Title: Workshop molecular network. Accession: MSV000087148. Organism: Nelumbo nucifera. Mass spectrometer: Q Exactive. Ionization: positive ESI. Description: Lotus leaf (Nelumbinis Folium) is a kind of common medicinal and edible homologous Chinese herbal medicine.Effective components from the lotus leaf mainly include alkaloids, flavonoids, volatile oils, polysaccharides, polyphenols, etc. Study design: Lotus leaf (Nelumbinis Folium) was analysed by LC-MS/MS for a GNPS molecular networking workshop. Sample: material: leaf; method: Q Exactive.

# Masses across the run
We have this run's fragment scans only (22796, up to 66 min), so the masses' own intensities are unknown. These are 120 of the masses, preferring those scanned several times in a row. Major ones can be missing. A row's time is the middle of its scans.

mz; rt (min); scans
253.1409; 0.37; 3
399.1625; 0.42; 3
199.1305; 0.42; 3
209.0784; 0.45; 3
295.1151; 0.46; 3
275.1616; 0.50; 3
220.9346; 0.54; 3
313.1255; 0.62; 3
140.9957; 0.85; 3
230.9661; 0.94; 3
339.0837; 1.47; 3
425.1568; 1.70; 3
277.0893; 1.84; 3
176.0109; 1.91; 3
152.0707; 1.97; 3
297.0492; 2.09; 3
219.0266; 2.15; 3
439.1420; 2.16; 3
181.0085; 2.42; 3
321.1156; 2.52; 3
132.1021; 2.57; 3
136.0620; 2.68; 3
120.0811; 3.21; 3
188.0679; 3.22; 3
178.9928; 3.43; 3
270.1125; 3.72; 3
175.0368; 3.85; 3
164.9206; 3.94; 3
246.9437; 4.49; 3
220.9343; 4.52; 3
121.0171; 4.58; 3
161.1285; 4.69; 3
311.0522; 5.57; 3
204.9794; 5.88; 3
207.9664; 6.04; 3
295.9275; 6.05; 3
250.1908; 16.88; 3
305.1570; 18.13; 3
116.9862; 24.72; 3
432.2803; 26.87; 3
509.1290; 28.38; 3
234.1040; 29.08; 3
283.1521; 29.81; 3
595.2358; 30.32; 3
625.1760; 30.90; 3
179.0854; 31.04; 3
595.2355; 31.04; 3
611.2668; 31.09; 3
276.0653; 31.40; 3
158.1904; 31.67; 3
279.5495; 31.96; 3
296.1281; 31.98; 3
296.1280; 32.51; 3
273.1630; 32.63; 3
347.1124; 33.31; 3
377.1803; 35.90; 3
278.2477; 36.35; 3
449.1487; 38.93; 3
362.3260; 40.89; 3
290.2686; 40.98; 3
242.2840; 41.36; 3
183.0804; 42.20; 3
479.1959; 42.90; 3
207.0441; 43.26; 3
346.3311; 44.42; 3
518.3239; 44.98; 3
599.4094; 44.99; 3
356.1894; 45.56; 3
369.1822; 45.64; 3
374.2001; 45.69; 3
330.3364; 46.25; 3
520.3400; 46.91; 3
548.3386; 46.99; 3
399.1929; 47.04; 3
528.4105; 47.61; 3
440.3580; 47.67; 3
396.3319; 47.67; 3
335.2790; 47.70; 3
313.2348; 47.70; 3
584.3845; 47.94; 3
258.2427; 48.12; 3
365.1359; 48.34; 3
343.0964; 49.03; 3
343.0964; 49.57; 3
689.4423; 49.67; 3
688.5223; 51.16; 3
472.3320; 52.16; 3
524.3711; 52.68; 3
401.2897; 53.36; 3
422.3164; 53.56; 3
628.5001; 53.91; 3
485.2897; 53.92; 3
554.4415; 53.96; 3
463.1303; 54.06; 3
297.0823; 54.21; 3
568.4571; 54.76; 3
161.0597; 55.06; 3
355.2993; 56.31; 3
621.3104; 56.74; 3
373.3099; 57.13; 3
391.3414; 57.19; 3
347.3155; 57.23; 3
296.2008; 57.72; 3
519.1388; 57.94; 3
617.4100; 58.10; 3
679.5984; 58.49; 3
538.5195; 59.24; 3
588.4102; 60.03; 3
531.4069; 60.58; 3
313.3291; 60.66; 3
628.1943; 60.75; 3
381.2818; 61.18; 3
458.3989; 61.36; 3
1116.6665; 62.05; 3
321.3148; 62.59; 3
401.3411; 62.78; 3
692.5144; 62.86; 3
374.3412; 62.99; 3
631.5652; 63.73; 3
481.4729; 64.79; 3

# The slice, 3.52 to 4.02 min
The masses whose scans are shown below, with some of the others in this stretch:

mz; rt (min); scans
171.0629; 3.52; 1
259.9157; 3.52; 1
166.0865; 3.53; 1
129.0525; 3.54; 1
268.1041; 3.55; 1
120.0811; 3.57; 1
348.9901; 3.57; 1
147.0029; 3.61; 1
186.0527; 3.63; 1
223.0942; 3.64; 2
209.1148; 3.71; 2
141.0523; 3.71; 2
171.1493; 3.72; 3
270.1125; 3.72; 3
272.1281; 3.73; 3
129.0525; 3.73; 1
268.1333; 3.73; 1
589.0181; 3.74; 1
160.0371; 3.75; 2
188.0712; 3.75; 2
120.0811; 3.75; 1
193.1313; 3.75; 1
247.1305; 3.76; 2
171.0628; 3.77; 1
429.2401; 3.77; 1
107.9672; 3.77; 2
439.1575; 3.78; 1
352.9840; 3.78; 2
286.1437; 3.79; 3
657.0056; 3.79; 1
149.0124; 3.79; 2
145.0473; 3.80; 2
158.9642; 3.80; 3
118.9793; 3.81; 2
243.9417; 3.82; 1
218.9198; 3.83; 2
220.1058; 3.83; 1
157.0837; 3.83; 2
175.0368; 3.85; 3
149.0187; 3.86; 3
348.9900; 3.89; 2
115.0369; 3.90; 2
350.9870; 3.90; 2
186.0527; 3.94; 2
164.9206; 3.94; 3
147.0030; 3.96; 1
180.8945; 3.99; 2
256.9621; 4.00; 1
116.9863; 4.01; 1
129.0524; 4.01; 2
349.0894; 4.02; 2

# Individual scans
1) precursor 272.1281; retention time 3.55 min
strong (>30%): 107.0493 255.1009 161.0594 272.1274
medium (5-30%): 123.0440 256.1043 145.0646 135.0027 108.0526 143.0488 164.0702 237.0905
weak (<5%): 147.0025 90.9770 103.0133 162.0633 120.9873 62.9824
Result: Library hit: Higenamine; C16H17NO3; [M+H]+; Oc1ccc(CC2NCCc3cc(O)c(O)cc32)cc1.
Peak assignments:
272.1274 C16H18NO3+ precursor
255.1009 C16H15O3+ (loss of NH3)
237.0905 C16H13O2+ (loss of H2O + NH3)
164.0702 C9H10NO2+ from *C1NCCc2cc(O)c(O)cc21
161.0594 C10H9O2+
145.0646 C10H9O+
143.0488 C10H7O+
123.0440 C7H7O2+
107.0493 C7H7O+ hydroxybenzyl

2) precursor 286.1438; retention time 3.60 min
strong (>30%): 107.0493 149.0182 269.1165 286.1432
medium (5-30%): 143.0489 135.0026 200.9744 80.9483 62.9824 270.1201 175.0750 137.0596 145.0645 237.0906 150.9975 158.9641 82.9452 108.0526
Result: Composition C17H20NO3+; not identified further. (p = 1.00).
Peak assignments:
286.1432 C17H20NO3+ precursor
269.1165 C17H17O3+ (loss of NH3)
237.0906 C16H13O2+
175.0750 C11H11O2+
145.0645 C10H9O+
143.0489 C10H7O+
137.0596 C8H9O2+
107.0493 C7H7O+

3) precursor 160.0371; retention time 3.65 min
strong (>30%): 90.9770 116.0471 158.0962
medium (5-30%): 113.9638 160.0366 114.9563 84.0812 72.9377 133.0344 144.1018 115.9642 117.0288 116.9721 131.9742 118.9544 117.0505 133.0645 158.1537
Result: Precursor loses CO2 to 116.0471.

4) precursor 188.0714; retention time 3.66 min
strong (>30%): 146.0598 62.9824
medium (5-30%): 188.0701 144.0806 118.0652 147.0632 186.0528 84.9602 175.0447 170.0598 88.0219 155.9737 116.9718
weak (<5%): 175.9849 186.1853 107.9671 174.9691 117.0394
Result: By mass alone: 146.0598 C9H8NO+, 144.0806 C10H10N+, 118.0652 C8H8N+.

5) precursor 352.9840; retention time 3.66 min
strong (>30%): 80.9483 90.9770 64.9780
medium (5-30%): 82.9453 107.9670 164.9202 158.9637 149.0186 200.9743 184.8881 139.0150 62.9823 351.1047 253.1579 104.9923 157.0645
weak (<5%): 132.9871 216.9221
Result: Reads as inorganic or metal-containing ion. (p = 0.80)

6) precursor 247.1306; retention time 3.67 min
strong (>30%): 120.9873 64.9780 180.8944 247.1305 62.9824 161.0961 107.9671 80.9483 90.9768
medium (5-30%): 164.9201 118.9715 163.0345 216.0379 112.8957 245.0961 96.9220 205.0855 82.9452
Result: No confident match or formula.

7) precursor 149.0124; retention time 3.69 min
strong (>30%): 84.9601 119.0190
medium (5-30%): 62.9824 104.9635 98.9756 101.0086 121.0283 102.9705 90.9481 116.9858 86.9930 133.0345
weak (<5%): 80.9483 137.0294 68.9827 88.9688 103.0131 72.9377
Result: Reads as inorganic or metal-containing ion. (p = 0.80)

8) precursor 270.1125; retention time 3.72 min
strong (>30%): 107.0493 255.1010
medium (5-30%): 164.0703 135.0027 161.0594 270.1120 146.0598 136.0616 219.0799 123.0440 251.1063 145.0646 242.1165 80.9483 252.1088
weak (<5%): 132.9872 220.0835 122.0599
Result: Likely formula C16H15NO3 ([M+H]+, ion C16H16NO3+). (p = 0.80).
Peak assignments:
270.1120 C16H16NO3+ precursor
164.0703 C9H10NO2+
161.0594 C10H9O2+
146.0598 C9H8NO+
145.0646 C10H9O+
123.0440 C7H7O2+
122.0599 C7H8NO+
107.0493 C7H7O+

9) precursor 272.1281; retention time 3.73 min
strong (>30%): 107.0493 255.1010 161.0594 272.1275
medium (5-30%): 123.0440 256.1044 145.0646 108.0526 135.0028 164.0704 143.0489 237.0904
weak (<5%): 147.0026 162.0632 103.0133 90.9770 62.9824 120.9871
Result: [M+H]+ of Higenamine (C16H17NO3); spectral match. Oc1ccc(CC2NCCc3cc(O)c(O)cc32)cc1.
Peak assignments:
272.1275 C16H18NO3+ precursor
255.1010 C16H15O3+ (loss of NH3)
237.0904 C16H13O2+ (loss of H2O + NH3)
164.0704 C9H10NO2+ from *C1NCCc2cc(O)c(O)cc21
161.0594 C10H9O2+
145.0646 C10H9O+
143.0489 C10H7O+
123.0440 C7H7O2+
107.0493 C7H7O+ hydroxybenzyl

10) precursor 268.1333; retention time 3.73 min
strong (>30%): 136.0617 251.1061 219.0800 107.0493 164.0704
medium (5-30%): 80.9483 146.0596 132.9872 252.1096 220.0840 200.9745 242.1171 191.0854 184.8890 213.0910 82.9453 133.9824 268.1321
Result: Likely formula C17H17NO2 ([M+H]+, ion C17H18NO2+). (p = 0.90).
Chance of each structure for C17H17NO2 [M+H]+:
1-methoxy-5,6,6a,7-tetrahydro-4H-dibenzo[de,g]quinolin-2-ol, COc1c(O)cc2c3c1-c1ccccc1CC3NCC2: 0.21
other: 0.79
Peak assignments:
268.1321 C17H18NO2+ precursor
251.1061 C17H15O2+ (loss of NH3)
242.1171 C15H16NO2+ (loss of C2H2)
219.0800 C16H11O+
213.0910 C14H13O2+ (loss of C3H5N)
191.0854 C15H11+ (loss of C2H7NO2)
164.0704 C9H10NO2+
146.0596 C9H8NO+
107.0493 C7H7O+

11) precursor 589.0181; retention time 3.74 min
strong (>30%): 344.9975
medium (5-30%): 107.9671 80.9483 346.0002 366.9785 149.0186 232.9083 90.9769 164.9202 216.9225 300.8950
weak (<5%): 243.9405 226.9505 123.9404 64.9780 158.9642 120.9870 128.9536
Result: Reads as inorganic or metal-containing ion. (p = 0.80)

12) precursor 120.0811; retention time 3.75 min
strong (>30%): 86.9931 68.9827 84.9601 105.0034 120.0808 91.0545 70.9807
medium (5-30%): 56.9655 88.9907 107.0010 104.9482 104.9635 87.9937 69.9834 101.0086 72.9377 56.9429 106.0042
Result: Ion formula probably C8H10N+. This spectrum alone may not be enough to confirm it. Some main peaks are unassigned, so the spectrum may be mixed.

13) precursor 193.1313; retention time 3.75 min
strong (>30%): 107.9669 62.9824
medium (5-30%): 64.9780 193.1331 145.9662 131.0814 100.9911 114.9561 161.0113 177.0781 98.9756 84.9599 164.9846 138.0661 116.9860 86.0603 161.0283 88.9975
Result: Composition C9H18N2NaO+; not identified further. Another ion of the same compound would help confirm this.

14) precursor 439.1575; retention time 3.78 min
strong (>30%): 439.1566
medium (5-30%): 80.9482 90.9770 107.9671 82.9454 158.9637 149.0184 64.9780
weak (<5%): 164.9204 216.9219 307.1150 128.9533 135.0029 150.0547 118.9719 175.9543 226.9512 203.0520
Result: Precursor loses C5H8O4 to 307.1150. By mass alone: 150.0547 C8H8NO2+.

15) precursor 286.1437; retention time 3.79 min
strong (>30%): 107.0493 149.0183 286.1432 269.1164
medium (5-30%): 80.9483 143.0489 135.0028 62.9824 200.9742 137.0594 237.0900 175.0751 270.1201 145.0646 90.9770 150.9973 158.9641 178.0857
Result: Composition C17H20NO3+; not identified further.

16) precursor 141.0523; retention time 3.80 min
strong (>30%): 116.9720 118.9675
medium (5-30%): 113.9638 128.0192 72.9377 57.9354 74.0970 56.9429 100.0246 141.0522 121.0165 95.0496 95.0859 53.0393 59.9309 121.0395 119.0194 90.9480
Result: Unknown.

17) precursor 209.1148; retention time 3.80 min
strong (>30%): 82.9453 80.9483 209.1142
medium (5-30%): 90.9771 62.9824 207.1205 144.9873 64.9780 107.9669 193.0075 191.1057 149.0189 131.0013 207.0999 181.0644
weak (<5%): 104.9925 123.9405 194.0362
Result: Ion formula probably C10H18NaO3+. This spectrum alone may not be enough to confirm it. Some main peaks are unassigned, so the spectrum may be mixed.

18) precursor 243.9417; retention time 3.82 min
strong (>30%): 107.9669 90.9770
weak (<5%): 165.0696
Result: Reads as inorganic or metal-containing ion. (p = 0.80)

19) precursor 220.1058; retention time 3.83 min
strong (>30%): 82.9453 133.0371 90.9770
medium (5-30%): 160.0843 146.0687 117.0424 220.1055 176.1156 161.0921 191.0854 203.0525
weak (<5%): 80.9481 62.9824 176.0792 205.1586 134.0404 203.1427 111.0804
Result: Ion formula probably C9H15N3NaO2+. This spectrum alone may not be enough to confirm it. (p = 0.83).
Chance of each structure for C9H15N3O2 [M+Na]+:
Hercynine, C[N+](C)(C)C(Cc1cnc[nH]1)C(=O)[O-]: 0.25
2-[ethyl(methyl)amino]-3-(1H-imidazol-5-yl)propanoic acid, CCN(C)C(Cc1cnc[nH]1)C(=O)O: 0.08
other: 0.67
Peak assignments:
220.1055 C9H15N3NaO2+ precursor
176.1156 C8H15N3Na+ (loss of CO2)
160.0843 C7H11N3Na+ (loss of C2H4O2)
146.0687 C6H9N3Na+ (loss of C3H6O2)
133.0371 C5H6N2NaO+ (loss of C4H9NO)
117.0424 C5H6N2Na+

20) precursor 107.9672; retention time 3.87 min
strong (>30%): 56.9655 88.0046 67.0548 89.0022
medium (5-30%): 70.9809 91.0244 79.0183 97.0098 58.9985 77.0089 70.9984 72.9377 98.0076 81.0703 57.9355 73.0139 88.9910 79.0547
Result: Not annotated.

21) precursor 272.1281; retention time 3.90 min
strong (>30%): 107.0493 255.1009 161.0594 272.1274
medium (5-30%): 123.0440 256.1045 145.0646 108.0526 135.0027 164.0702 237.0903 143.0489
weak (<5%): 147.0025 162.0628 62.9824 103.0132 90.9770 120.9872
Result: Higenamine, C16H17NO3, [M+H]+, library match (level 2). SMILES Oc1ccc(CC2NCCc3cc(O)c(O)cc32)cc1.
Peak assignments:
272.1274 C16H18NO3+ precursor
255.1009 C16H15O3+ (loss of NH3)
237.0903 C16H13O2+ (loss of H2O + NH3)
164.0702 C9H10NO2+ from *C1NCCc2cc(O)c(O)cc21
161.0594 C10H9O2+
145.0646 C10H9O+
143.0489 C10H7O+
123.0440 C7H7O2+
107.0493 C7H7O+ hydroxybenzyl

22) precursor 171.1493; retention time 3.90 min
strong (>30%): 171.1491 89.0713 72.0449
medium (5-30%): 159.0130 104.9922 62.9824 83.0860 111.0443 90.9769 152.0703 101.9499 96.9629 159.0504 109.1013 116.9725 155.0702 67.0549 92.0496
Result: Likely formula C9H18N2O ([M+H]+, ion C9H19N2O+).

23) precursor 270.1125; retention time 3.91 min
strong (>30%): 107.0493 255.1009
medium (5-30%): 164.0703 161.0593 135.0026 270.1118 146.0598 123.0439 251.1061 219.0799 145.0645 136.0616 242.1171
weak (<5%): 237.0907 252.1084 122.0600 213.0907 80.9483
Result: Likely formula C16H15NO3 ([M+H]+, ion C16H16NO3+). (p = 0.80).
Peak assignments:
270.1118 C16H16NO3+ precursor
242.1171 C15H16NO2+ (loss of CO)
164.0703 C9H10NO2+
161.0593 C10H9O2+
146.0598 C9H8NO+
145.0645 C10H9O+
123.0439 C7H7O2+
107.0493 C7H7O+

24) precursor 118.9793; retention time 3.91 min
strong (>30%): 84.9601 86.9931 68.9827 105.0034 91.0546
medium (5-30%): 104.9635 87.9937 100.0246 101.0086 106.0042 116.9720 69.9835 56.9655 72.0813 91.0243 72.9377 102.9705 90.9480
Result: Reads as inorganic or metal-containing ion. (p = 0.80)

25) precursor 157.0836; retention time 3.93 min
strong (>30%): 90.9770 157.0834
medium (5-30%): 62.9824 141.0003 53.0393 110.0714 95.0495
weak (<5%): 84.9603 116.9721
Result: By mass alone: 110.0714 C5H8N3+.

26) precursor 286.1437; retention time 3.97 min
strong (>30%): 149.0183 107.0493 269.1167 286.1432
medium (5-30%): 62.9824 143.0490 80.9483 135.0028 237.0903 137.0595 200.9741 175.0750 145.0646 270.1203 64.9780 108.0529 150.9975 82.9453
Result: Composition C17H20NO3+; not identified further. (p = 1.00).
Peak assignments:
286.1432 C17H20NO3+ precursor
269.1167 C17H17O3+ (loss of NH3)
237.0903 C16H13O2+
175.0750 C11H11O2+
145.0646 C10H9O+
143.0490 C10H7O+
137.0595 C8H9O2+
107.0493 C7H7O+

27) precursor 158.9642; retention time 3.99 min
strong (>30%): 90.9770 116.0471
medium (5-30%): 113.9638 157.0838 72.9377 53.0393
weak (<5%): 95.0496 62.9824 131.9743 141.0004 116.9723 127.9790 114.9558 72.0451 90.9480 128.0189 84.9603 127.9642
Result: Reads as salt cluster ion. (p = 0.65)

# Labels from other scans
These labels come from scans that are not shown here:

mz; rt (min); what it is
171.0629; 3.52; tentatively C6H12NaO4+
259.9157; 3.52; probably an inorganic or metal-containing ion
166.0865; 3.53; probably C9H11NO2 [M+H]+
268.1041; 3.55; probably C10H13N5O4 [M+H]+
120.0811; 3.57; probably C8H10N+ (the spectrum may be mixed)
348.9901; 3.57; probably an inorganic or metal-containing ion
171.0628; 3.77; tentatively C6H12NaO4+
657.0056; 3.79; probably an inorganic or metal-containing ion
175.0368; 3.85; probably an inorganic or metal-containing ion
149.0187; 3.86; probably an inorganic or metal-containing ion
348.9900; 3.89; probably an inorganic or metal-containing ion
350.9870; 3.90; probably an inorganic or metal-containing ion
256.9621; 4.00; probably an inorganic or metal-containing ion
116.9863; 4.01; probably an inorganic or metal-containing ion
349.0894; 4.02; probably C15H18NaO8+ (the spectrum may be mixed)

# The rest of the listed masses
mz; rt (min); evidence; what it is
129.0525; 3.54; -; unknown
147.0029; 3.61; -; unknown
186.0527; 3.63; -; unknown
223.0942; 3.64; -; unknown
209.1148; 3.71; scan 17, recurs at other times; tentatively C10H18NaO3+ (the spectrum may be mixed) (perhaps background, or a peak's tail)
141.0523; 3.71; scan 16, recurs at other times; unknown (perhaps background, or a peak's tail)
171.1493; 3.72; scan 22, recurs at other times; probably C9H18N2O [M+H]+ (perhaps background, or a peak's tail)
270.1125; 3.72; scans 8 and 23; probably C16H15NO3 [M+H]+
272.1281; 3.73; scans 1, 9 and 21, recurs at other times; putatively Higenamine, C16H17NO3 [M+H]+ (perhaps background, or a peak's tail)
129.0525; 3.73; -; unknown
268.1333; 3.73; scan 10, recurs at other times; probably C17H17NO2 [M+H]+ (perhaps background, or a peak's tail)
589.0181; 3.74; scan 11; probably an inorganic or metal-containing ion
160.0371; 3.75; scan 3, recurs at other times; unknown (perhaps background, or a peak's tail)
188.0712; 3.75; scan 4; unknown
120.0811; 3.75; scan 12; tentatively C8H10N+ (the spectrum may be mixed)
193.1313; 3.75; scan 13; probably C9H18N2NaO+
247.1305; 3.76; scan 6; unknown
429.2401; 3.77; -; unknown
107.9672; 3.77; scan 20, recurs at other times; unknown (perhaps background, or a peak's tail)
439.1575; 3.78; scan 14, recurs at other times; unknown (perhaps background, or a peak's tail)
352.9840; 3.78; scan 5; probably an inorganic or metal-containing ion
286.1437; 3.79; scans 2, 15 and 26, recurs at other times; C17H20NO3+ (perhaps background, or a peak's tail)
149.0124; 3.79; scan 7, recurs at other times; probably an inorganic or metal-containing ion (perhaps background, or a peak's tail)
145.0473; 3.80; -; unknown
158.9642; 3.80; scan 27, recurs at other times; probably a salt cluster ion (perhaps background, or a peak's tail)
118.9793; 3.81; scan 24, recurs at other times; probably an inorganic or metal-containing ion (perhaps background, or a peak's tail)
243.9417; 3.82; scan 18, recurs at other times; probably an inorganic or metal-containing ion (perhaps background, or a peak's tail)
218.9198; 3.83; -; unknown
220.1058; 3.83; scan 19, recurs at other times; tentatively C9H15N3NaO2+ (perhaps background, or a peak's tail)
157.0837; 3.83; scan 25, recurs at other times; unknown (perhaps background, or a peak's tail)
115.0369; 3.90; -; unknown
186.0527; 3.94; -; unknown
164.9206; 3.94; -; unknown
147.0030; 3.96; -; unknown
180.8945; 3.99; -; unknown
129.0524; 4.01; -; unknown